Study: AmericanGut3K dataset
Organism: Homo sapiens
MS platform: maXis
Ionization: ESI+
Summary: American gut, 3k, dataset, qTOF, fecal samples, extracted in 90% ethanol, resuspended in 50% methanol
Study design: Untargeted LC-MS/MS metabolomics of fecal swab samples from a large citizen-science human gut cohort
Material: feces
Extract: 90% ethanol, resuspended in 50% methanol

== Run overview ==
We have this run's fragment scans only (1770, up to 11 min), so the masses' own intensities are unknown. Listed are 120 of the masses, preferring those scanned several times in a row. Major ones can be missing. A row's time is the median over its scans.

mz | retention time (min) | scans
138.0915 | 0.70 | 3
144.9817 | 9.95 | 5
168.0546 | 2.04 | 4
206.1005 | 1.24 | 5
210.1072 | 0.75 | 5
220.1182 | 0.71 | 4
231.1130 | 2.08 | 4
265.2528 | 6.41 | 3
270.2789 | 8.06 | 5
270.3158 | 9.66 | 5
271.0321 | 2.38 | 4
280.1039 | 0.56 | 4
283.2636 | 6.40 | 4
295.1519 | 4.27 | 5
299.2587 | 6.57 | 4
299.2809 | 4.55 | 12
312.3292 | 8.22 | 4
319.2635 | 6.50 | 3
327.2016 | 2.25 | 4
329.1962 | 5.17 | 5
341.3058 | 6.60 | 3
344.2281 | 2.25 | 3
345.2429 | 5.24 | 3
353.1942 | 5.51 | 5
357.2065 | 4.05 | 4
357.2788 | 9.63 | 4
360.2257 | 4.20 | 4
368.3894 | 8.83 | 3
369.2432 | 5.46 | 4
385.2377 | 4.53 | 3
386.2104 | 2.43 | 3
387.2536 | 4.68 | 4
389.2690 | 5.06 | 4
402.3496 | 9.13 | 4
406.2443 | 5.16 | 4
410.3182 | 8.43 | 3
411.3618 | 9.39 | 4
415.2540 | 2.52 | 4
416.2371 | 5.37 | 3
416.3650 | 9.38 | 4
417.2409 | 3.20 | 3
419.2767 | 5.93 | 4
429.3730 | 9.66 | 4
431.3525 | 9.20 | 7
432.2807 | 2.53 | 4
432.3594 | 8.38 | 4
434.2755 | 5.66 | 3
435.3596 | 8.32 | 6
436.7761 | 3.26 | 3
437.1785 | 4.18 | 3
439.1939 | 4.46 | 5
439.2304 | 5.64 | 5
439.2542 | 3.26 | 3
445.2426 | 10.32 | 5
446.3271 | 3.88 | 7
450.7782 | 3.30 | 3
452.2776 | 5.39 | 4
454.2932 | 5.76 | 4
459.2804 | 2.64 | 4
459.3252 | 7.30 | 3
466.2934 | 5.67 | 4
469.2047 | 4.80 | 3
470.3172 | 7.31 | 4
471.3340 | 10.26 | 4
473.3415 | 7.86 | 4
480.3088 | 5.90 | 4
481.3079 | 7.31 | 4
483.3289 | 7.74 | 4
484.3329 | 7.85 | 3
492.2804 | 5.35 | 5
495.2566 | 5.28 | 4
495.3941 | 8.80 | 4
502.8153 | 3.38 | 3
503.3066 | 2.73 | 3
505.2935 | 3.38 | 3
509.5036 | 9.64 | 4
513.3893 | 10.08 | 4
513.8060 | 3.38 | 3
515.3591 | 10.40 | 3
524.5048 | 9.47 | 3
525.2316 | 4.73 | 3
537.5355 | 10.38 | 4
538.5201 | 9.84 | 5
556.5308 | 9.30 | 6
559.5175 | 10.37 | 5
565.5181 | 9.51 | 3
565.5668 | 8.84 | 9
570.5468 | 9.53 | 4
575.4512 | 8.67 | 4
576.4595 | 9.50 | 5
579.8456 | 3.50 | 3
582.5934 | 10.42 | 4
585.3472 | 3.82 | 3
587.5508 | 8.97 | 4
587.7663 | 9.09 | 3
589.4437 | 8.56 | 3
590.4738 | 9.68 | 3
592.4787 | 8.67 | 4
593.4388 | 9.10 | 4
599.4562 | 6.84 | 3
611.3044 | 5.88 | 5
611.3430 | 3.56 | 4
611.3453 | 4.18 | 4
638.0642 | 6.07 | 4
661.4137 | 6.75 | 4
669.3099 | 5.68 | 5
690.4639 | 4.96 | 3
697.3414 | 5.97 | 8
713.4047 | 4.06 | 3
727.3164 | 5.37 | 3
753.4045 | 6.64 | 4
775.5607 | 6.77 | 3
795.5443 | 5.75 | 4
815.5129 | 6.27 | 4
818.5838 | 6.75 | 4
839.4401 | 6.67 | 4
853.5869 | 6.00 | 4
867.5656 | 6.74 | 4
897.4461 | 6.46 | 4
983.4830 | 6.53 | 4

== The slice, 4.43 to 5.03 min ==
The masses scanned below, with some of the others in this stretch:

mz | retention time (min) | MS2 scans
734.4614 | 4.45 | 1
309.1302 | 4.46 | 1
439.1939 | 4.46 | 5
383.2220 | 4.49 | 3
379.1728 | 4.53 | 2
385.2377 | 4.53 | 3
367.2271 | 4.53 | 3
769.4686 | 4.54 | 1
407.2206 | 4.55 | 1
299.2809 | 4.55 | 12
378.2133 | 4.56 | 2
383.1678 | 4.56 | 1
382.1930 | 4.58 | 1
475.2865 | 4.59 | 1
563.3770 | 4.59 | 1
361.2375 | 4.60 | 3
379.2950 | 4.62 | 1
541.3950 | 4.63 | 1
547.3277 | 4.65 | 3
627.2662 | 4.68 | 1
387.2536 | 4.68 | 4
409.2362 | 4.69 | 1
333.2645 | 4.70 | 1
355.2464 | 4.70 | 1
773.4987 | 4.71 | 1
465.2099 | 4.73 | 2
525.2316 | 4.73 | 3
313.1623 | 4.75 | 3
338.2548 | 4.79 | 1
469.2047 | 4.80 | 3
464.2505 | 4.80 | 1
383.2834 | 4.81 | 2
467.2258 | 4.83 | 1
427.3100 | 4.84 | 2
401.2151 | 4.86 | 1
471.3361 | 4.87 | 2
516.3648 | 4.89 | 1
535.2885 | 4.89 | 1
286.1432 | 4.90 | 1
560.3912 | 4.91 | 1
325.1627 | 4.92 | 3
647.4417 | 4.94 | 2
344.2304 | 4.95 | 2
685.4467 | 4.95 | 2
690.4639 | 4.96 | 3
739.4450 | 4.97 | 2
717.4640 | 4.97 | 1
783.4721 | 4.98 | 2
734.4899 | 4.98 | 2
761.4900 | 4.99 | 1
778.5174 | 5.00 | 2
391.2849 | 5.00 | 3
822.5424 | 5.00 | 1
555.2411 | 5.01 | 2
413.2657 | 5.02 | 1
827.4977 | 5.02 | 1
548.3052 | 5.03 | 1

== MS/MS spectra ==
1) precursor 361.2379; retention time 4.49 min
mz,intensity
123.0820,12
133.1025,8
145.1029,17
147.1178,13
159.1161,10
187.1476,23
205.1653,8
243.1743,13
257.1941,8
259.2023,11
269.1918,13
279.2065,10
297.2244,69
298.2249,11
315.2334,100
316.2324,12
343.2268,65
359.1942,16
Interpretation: Ion C22H33O4+, likely [M+H]+ of C22H32O4; structure open.

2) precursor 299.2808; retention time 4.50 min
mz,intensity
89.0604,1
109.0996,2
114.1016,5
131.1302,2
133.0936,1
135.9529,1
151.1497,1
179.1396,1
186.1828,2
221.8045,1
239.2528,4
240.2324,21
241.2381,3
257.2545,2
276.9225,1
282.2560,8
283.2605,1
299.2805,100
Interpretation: Ion C16H35N4O+, likely [M+H]+ of C16H34N4O; structure open. A better scan would help confirm this. Estimated probability 0.88.
Assigned peaks:
- 299.2805 C16H35N4O+ precursor
- 240.2324 C15H30NO+ loss of CH5N3
- 114.1016 C5H12N3+
Candidates for C16H34N4O [M+H]+, with the chance of each:
- N-[4-(diaminomethylideneamino)butyl]undecanamide, CCCCCCCCCCC(=O)NCCCCNC(=N)N (in silico) 0.09
- something else 0.91

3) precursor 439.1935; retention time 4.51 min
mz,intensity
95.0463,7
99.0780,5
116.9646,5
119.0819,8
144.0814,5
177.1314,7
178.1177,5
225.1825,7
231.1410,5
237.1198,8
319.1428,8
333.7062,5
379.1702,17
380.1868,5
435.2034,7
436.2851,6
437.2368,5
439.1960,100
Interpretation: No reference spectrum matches. Formula: undetermined. Low-mass fragments fit 119.0819 C4H11N2O2+.

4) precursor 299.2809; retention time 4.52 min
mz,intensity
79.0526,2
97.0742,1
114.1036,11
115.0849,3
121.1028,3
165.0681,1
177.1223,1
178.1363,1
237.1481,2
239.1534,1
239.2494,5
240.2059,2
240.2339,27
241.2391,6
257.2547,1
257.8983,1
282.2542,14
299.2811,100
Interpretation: The ion is C16H35N4O+. A better scan would help confirm this.

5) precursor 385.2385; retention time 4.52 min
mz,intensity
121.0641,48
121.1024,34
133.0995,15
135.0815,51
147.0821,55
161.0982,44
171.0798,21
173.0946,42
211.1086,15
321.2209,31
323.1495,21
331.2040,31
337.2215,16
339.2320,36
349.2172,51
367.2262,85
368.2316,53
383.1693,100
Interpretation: The ion is C24H33O4+. A better scan would help confirm this.

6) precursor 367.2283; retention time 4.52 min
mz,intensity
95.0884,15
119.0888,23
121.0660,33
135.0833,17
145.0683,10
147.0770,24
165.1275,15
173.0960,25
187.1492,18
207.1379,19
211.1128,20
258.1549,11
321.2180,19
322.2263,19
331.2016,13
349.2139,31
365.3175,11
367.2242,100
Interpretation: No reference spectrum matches. Formula: undetermined. Low-mass fragments fit 165.1275 C11H17O+.

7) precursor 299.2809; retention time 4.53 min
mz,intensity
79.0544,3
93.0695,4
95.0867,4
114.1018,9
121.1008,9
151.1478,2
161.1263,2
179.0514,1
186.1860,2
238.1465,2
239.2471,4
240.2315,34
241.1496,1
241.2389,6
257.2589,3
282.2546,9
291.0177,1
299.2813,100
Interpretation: Ion C16H35N4O+, likely [M+H]+ of C16H34N4O; structure open. Estimated probability 0.90.
Assigned peaks:
- 299.2813 C16H35N4O+ precursor
- 282.2546 C16H32N3O+ loss of NH3
- 257.2589 C15H33N2O+ loss of CH2N2
- 241.2389 C13H29N4+ loss of C3H6O
- 240.2315 C15H30NO+ loss of CH5N3
- 186.1860 C11H24NO+
- 151.1478 C11H19+
- 121.1008 C9H13+
- 114.1018 C5H12N3+
- 93.0695 C7H9+
- 79.0544 C6H7+
Candidates for C16H34N4O [M+H]+, with the chance of each:
- N-[4-(diaminomethylideneamino)butyl]undecanamide, CCCCCCCCCCC(=O)NCCCCNC(=N)N (in silico) 0.11
- something else 0.89

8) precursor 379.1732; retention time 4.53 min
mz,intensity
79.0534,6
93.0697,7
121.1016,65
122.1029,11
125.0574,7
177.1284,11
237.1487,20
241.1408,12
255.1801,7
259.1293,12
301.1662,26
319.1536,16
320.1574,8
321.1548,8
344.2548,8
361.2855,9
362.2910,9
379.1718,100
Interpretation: Ion formula probably C18H28NaO7+. Estimated probability 0.57.
Assigned peaks:
- 379.1718 C18H28NaO7+ precursor
- 319.1536 C18H23O5+
- 241.1408 C11H22NaO4+
- 237.1487 C14H21O3+
- 125.0574 C5H10NaO2+
- 121.1016 C9H13+
- 93.0697 C7H9+
- 79.0534 C6H7+

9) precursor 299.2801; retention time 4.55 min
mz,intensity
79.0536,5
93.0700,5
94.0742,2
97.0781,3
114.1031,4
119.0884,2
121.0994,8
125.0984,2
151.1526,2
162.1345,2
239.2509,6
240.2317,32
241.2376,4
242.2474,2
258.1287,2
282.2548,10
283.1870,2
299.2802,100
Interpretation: Ion C16H35N4O+, likely [M+H]+ of C16H34N4O; structure open. A better scan would help confirm this. Estimated probability 0.88.
Assigned peaks:
- 299.2802 C16H35N4O+ precursor
- 282.2548 C16H32N3O+ loss of NH3
- 242.2474 C15H32NO+ loss of CH3N3
- 240.2317 C15H30NO+ loss of CH5N3
- 114.1031 C5H12N3+
- 93.0700 C7H9+
- 79.0536 C6H7+
Candidates for C16H34N4O [M+H]+, with the chance of each:
- N-[4-(diaminomethylideneamino)butyl]undecanamide, CCCCCCCCCCC(=O)NCCCCNC(=N)N (in silico) 0.09
- something else 0.91

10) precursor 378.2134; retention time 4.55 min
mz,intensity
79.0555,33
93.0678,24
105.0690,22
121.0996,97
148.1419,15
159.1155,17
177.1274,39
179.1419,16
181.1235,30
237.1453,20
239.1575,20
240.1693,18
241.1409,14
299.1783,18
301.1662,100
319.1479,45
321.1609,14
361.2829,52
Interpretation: Ion formula probably C17H32NO8+. A better scan would help confirm this. Much of the strong signal is not assigned to this ion.

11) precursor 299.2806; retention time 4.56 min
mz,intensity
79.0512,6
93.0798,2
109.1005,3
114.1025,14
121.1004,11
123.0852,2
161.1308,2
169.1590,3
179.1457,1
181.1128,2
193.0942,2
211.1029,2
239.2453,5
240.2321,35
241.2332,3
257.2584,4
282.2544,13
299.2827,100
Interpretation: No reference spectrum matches. Candidate ion formulas, none certain: C16H35N4O+ 0.88. If right, neutral C16H34N4O, [M+H]+. Under C16H35N4O+: fragments: 282.2544 C16H32N3O+, 257.2584 C15H33N2O+, 240.2321 C15H30NO+, 169.1590 C11H21O+, 121.1004 C9H13+, 114.1025 C5H12N3+, 109.1005 C8H13+. Neutral losses: NH3 to 282.2544.

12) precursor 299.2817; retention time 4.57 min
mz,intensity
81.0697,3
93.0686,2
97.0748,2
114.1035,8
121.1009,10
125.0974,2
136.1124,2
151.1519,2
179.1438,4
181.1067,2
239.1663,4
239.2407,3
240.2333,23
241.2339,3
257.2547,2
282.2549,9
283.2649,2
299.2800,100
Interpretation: The ion is C16H35N4O+. A better scan would help confirm this.

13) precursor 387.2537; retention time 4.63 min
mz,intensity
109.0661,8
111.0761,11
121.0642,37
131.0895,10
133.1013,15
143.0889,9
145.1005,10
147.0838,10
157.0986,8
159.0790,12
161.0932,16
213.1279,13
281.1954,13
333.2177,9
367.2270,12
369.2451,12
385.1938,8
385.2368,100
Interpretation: Ion formula probably C24H35O4+.

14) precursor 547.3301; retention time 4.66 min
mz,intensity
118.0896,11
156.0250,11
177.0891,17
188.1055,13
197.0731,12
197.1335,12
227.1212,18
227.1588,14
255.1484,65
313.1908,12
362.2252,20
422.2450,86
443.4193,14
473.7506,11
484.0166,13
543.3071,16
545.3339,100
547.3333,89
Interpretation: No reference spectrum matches. Formula: undetermined.

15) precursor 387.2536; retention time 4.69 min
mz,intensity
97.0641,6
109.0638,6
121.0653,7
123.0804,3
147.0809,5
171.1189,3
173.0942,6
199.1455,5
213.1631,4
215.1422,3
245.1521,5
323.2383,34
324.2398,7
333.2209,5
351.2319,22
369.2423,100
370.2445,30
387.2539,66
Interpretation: Tentatively 3,12-Dioxochol-4-en-24-oic Acid, CC(CCC(=O)O)C1CCC2C3CCC4=CC(=O)CCC4(C)C3CC(=O)C12C or a related isomer (C24H34O4, [M+H]+). Estimated probability 0.50. Class: Steroids and steroid derivatives.
Assigned peaks:
- 387.2539 C24H35O4+ precursor
- 369.2423 C24H33O3+ loss of H2O
- 351.2319 C24H31O2+ loss of 2 H2O
- 333.2209 C24H29O+ loss of 3 H2O
- 213.1631 C16H21+
- 147.0809 C10H11O+
- 121.0653 C8H9O+
- 109.0638 C7H9O+
- 97.0641 C6H9O+
Candidates for C24H34O4 [M+H]+, with the chance of each:
- 3,12-Dioxochol-4-en-24-oic Acid, CC(CCC(=O)O)C1CCC2C3CCC4=CC(=O)CCC4(C)C3CC(=O)C12C 0.23
- CC12CCC(=O)C=C1CCC1C2CCC2(C)C1C1CCC1C2(O)CCC(=O)O 0.03
- something else 0.74

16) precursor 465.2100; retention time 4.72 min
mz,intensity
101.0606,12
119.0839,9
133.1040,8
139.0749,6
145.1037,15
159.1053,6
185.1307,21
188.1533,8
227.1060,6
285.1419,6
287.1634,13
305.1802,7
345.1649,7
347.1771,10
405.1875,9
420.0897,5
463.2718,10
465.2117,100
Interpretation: Ion formula probably C22H34NaO9+.

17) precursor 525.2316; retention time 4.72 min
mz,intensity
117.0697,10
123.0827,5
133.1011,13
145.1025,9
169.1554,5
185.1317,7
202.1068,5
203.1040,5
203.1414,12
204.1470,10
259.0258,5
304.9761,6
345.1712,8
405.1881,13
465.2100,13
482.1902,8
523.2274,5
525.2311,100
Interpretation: Ion formula probably C24H38NaO11+. A better scan would help confirm this.

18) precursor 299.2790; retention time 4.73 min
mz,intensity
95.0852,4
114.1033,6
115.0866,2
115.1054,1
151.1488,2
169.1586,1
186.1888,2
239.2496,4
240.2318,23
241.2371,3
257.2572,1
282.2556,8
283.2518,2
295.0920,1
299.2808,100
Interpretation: Ion C16H35N4O+, likely [M+H]+ of C16H34N4O; structure open. Estimated probability 0.98. Class: Fatty Acyls.
Assigned peaks:
- 299.2808 C16H35N4O+ precursor
- 240.2318 C15H30NO+ loss of CH5N3
- 169.1586 C11H21O+
- 151.1488 C11H19+
- 115.0866 C5H11N2O+
- 114.1033 C5H12N3+
- 95.0852 C7H11+
Candidates for C16H34N4O [M+H]+, with the chance of each:
- N-[4-(diaminomethylideneamino)butyl]undecanamide, CCCCCCCCCCC(=O)NCCCCNC(=N)N (in silico) 0.07
- something else 0.93

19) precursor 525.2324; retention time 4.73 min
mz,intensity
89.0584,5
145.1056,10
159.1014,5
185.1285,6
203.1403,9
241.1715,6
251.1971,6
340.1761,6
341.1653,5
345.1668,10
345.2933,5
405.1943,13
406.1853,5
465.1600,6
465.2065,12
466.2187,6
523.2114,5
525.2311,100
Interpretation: Ion formula probably C24H38NaO11+. A better scan would help confirm this.

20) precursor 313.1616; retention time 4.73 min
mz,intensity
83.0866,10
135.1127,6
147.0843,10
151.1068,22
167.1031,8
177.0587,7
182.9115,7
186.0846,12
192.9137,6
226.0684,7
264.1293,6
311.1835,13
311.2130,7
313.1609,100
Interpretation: Ion formula probably C14H26NaO6+. A better scan would help confirm this.

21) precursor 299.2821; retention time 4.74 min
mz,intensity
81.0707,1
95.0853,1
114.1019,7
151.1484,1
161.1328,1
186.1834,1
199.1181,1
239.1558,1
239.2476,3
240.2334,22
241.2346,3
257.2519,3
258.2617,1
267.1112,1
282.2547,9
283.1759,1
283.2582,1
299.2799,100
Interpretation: Ion formula probably C16H35N4O+. A better scan would help confirm this.

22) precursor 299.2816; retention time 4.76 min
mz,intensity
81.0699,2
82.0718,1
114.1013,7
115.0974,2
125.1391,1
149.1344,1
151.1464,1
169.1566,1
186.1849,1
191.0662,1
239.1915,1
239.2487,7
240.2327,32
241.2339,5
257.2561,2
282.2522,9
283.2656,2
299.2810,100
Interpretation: Ion C16H35N4O+, likely [M+H]+ of C16H34N4O; structure open. A better scan would help confirm this. Estimated probability 0.87.
Assigned peaks:
- 299.2810 C16H35N4O+ precursor
- 240.2327 C15H30NO+ loss of CH5N3
- 239.2487 C15H31N2+ loss of CH4N2O
- 115.0974 C4H11N4+
- 81.0699 C6H9+
Candidates for C16H34N4O [M+H]+, with the chance of each:
- N-[4-(diaminomethylideneamino)butyl]undecanamide, CCCCCCCCCCC(=O)NCCCCNC(=N)N (in silico) 0.09
- something else 0.91

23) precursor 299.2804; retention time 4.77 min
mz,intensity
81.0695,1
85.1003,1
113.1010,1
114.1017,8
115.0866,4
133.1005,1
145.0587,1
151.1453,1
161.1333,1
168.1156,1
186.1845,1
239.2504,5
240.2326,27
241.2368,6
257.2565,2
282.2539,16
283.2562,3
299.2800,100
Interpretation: Ion C16H35N4O+, likely [M+H]+ of C16H34N4O; structure open. A better scan would help confirm this. Estimated probability 0.78.
Assigned peaks:
- 299.2800 C16H35N4O+ precursor
- 282.2539 C16H32N3O+ loss of NH3
- 240.2326 C15H30NO+ loss of CH5N3
- 186.1845 C11H24NO+
- 161.1333 C12H17+
- 115.0866 C5H11N2O+
- 114.1017 C5H12N3+
- 81.0695 C6H9+
Candidates for C16H34N4O [M+H]+, with the chance of each:
- N-[4-(diaminomethylideneamino)butyl]undecanamide, CCCCCCCCCCC(=O)NCCCCNC(=N)N (in silico) 0.08
- something else 0.92

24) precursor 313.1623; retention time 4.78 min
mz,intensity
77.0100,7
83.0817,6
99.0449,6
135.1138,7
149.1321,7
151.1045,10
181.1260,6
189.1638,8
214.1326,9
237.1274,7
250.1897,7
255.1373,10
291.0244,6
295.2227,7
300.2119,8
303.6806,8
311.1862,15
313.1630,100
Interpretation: Ion formula probably C14H26NaO6+. A better scan would help confirm this.

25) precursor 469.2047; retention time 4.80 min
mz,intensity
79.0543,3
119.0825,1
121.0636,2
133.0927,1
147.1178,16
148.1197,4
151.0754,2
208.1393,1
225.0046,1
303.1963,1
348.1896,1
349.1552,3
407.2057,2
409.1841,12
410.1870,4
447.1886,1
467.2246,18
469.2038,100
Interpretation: Ion formula probably C21H34NaO10+. A better scan would help confirm this.

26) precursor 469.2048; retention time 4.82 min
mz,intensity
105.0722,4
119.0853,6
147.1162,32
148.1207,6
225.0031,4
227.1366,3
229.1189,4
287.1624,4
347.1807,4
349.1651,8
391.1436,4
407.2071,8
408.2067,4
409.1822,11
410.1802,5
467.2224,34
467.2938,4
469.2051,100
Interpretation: Ion formula probably C21H34NaO10+. A better scan would help confirm this.

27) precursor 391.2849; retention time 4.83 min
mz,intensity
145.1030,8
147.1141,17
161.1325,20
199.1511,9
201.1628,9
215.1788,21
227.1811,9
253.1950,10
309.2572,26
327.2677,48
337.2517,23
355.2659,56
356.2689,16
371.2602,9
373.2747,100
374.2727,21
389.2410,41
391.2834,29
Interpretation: Tentatively 12-Ketolithocholic acid, CC(CCC(=O)O)C1CCC2C3CCC4CC(O)CCC4(C)C3CC(=O)C12C or a related isomer (C24H38O4, [M+H]+). Estimated probability 0.52. Class: Steroids and steroid derivatives.
Assigned peaks:
- 391.2834 C24H39O4+ precursor
- 373.2747 C24H37O3+ loss of H2O
- 337.2517 C24H33O+ loss of 3 H2O
- 327.2677 C23H35O+ loss of CH2O2 + H2O
- 309.2572 C23H33+
- 215.1788 C16H23+
- 201.1628 C15H21+
- 161.1325 C12H17+
Candidates for C24H38O4 [M+H]+, with the chance of each:
- 12-Ketolithocholic acid, CC(CCC(=O)O)C1CCC2C3CCC4CC(O)CCC4(C)C3CC(=O)C12C 0.12
- 3beta-Hydroxy-11-oxo-5beta-cholan-24-oic Acid, CC(CCC(=O)O)C1CCC2C3CCC4CC(O)CCC4(C)C3C(=O)CC12C 0.08
- CC(CCC(=O)O)C1CCC2C3CCC4CCCCC4(C)C3C(=O)C(O)C12C 0.04
- 3a,7k-chenodeoxy-cholic-acid, CC(CCC(=O)O)C1CCC2C3C(=O)CC4CC(O)CCC4(C)C3CCC12C 0.04
- something else 0.72

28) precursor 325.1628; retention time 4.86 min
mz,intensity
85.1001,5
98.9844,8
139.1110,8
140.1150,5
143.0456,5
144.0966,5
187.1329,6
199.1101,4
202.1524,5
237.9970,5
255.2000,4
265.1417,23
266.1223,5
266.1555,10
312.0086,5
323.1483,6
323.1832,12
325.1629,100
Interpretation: Ion formula probably C15H26NaO6+. A better scan would help confirm this.

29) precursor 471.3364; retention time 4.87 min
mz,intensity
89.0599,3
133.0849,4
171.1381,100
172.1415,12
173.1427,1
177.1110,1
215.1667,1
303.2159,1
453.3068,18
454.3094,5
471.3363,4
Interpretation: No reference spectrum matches. Candidate ion formulas, none certain: C24H47N4O3S+ 0.28. Low-mass fragments fit 171.1381 C10H19O2+.

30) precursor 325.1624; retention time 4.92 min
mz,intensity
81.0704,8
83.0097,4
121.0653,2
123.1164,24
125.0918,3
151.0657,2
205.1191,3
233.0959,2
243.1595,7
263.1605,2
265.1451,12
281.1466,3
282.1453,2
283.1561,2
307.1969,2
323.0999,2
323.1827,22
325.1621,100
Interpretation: Ion formula probably C15H26NaO6+. A better scan would help confirm this. Estimated probability 0.82.
Assigned peaks:
- 325.1621 C15H26NaO6+ precursor
- 243.1595 C13H23O4+ loss of C2H3NaO2
- 205.1191 C11H18NaO2+
- 123.1164 C9H15+
- 121.0653 C8H9O+
- 83.0097 C2H4NaO2+
- 81.0704 C6H9+

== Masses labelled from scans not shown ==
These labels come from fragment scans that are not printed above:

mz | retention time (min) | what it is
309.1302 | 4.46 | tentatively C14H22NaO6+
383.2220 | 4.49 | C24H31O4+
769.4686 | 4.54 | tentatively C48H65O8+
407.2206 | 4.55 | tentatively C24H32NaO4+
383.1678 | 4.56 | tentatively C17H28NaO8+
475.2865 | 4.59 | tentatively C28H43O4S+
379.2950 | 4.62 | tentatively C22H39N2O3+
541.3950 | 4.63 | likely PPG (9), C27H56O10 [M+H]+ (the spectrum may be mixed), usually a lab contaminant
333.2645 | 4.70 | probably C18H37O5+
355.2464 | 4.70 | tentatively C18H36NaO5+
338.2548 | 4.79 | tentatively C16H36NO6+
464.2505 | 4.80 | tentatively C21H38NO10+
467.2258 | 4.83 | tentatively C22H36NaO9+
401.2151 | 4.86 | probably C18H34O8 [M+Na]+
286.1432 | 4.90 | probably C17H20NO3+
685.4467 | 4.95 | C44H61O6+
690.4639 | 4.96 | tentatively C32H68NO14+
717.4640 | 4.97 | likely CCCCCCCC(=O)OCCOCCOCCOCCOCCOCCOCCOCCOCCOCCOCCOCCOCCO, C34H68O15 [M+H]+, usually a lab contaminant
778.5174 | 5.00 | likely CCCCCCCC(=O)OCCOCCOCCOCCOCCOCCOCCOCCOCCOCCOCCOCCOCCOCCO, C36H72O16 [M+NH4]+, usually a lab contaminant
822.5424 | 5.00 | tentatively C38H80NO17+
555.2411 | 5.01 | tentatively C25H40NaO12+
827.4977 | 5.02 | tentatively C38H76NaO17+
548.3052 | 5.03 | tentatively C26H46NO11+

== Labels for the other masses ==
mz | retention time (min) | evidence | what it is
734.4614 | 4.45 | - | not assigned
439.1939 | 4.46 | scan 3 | not assigned
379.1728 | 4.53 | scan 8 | tentatively C18H28NaO7+
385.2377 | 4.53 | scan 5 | probably C24H33O4+
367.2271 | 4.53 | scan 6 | not assigned
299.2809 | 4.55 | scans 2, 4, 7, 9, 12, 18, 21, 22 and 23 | probably C16H34N4O [M+H]+
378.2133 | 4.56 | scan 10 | tentatively C17H32NO8+ (the spectrum may be mixed)
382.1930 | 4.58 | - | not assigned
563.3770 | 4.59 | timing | probably [M+Na]+ of the molecule that gives 541.3950 (likely PPG (9)), usually a lab contaminant
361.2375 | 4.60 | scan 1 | probably C22H32O4 [M+H]+
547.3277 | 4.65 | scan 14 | not assigned
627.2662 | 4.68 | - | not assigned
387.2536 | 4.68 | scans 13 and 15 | tentatively 3,12-Dioxochol-4-en-24-oic Acid or an isomer, C24H34O4 [M+H]+
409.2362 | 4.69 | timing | probably [M+Na]+ of the molecule that gives 387.2536 (tentatively 3,12-Dioxochol-4-en-24-oic Acid or an isomer)
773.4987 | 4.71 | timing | probably [2M+H]+ of the molecule that gives 387.2536 (tentatively 3,12-Dioxochol-4-en-24-oic Acid or an isomer)
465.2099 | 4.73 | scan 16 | tentatively C22H34NaO9+
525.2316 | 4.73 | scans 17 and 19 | tentatively C24H38NaO11+
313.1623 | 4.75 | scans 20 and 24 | tentatively C14H26NaO6+
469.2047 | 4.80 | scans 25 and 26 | tentatively C21H34NaO10+
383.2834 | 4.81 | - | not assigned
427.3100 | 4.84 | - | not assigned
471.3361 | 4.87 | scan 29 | not assigned
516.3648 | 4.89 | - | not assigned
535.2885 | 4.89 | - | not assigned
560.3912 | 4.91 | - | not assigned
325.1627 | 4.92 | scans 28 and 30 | tentatively C15H26NaO6+
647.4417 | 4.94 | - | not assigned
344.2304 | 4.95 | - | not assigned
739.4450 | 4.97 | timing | probably [M+Na]+ of the molecule that gives 717.4640 (C34H68O15), usually a lab contaminant
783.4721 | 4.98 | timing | probably [M+Na]+ of the molecule that gives 778.5174 (C36H72O16), usually a lab contaminant
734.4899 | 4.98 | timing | probably [M+NH4]+ of the molecule that gives 717.4640 (C34H68O15), usually a lab contaminant
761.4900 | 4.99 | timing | probably [M+H]+ of the molecule that gives 778.5174 (C36H72O16), usually a lab contaminant
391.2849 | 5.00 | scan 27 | tentatively 12-Ketolithocholic acid or an isomer, C24H38O4 [M+H]+
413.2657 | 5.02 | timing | probably [M+Na]+ of the molecule that gives 391.2849 (tentatively 12-Ketolithocholic acid or an isomer)

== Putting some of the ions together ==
- At 4.63 min, 2 masses probably come from one molecule, likely PPG (9) (C27H56O10), usually a lab contaminant: 541.3950 [M+H]+ and 563.3770 [M+Na]+.
- At 4.68 min, 3 masses probably come from one molecule, tentatively 3,12-Dioxochol-4-en-24-oic Acid or an isomer (C24H34O4): 387.2536 [M+H]+, 409.2362 [M+Na]+ and 773.4987 [2M+H]+.
- At 4.97 min, 3 masses probably come from one molecule, likely CCCCCCCC(=O)OCCOCCOCCOCCOCCOCCOCCOCCOCCOCCOCCOCCOCCO (C34H68O15), usually a lab contaminant: 717.4640 [M+H]+, 739.4450 [M+Na]+ and 734.4899 [M+NH4]+.
- At 5.00 min, 3 masses probably come from one molecule, likely CCCCCCCC(=O)OCCOCCOCCOCCOCCOCCOCCOCCOCCOCCOCCOCCOCCOCCO (C36H72O16), usually a lab contaminant: 778.5174 [M+NH4]+, 761.4900 [M+H]+ and 783.4721 [M+Na]+.
- At 5.00 min, 2 masses probably come from one molecule, tentatively 12-Ketolithocholic acid or an isomer (C24H38O4): 391.2849 [M+H]+ and 413.2657 [M+Na]+.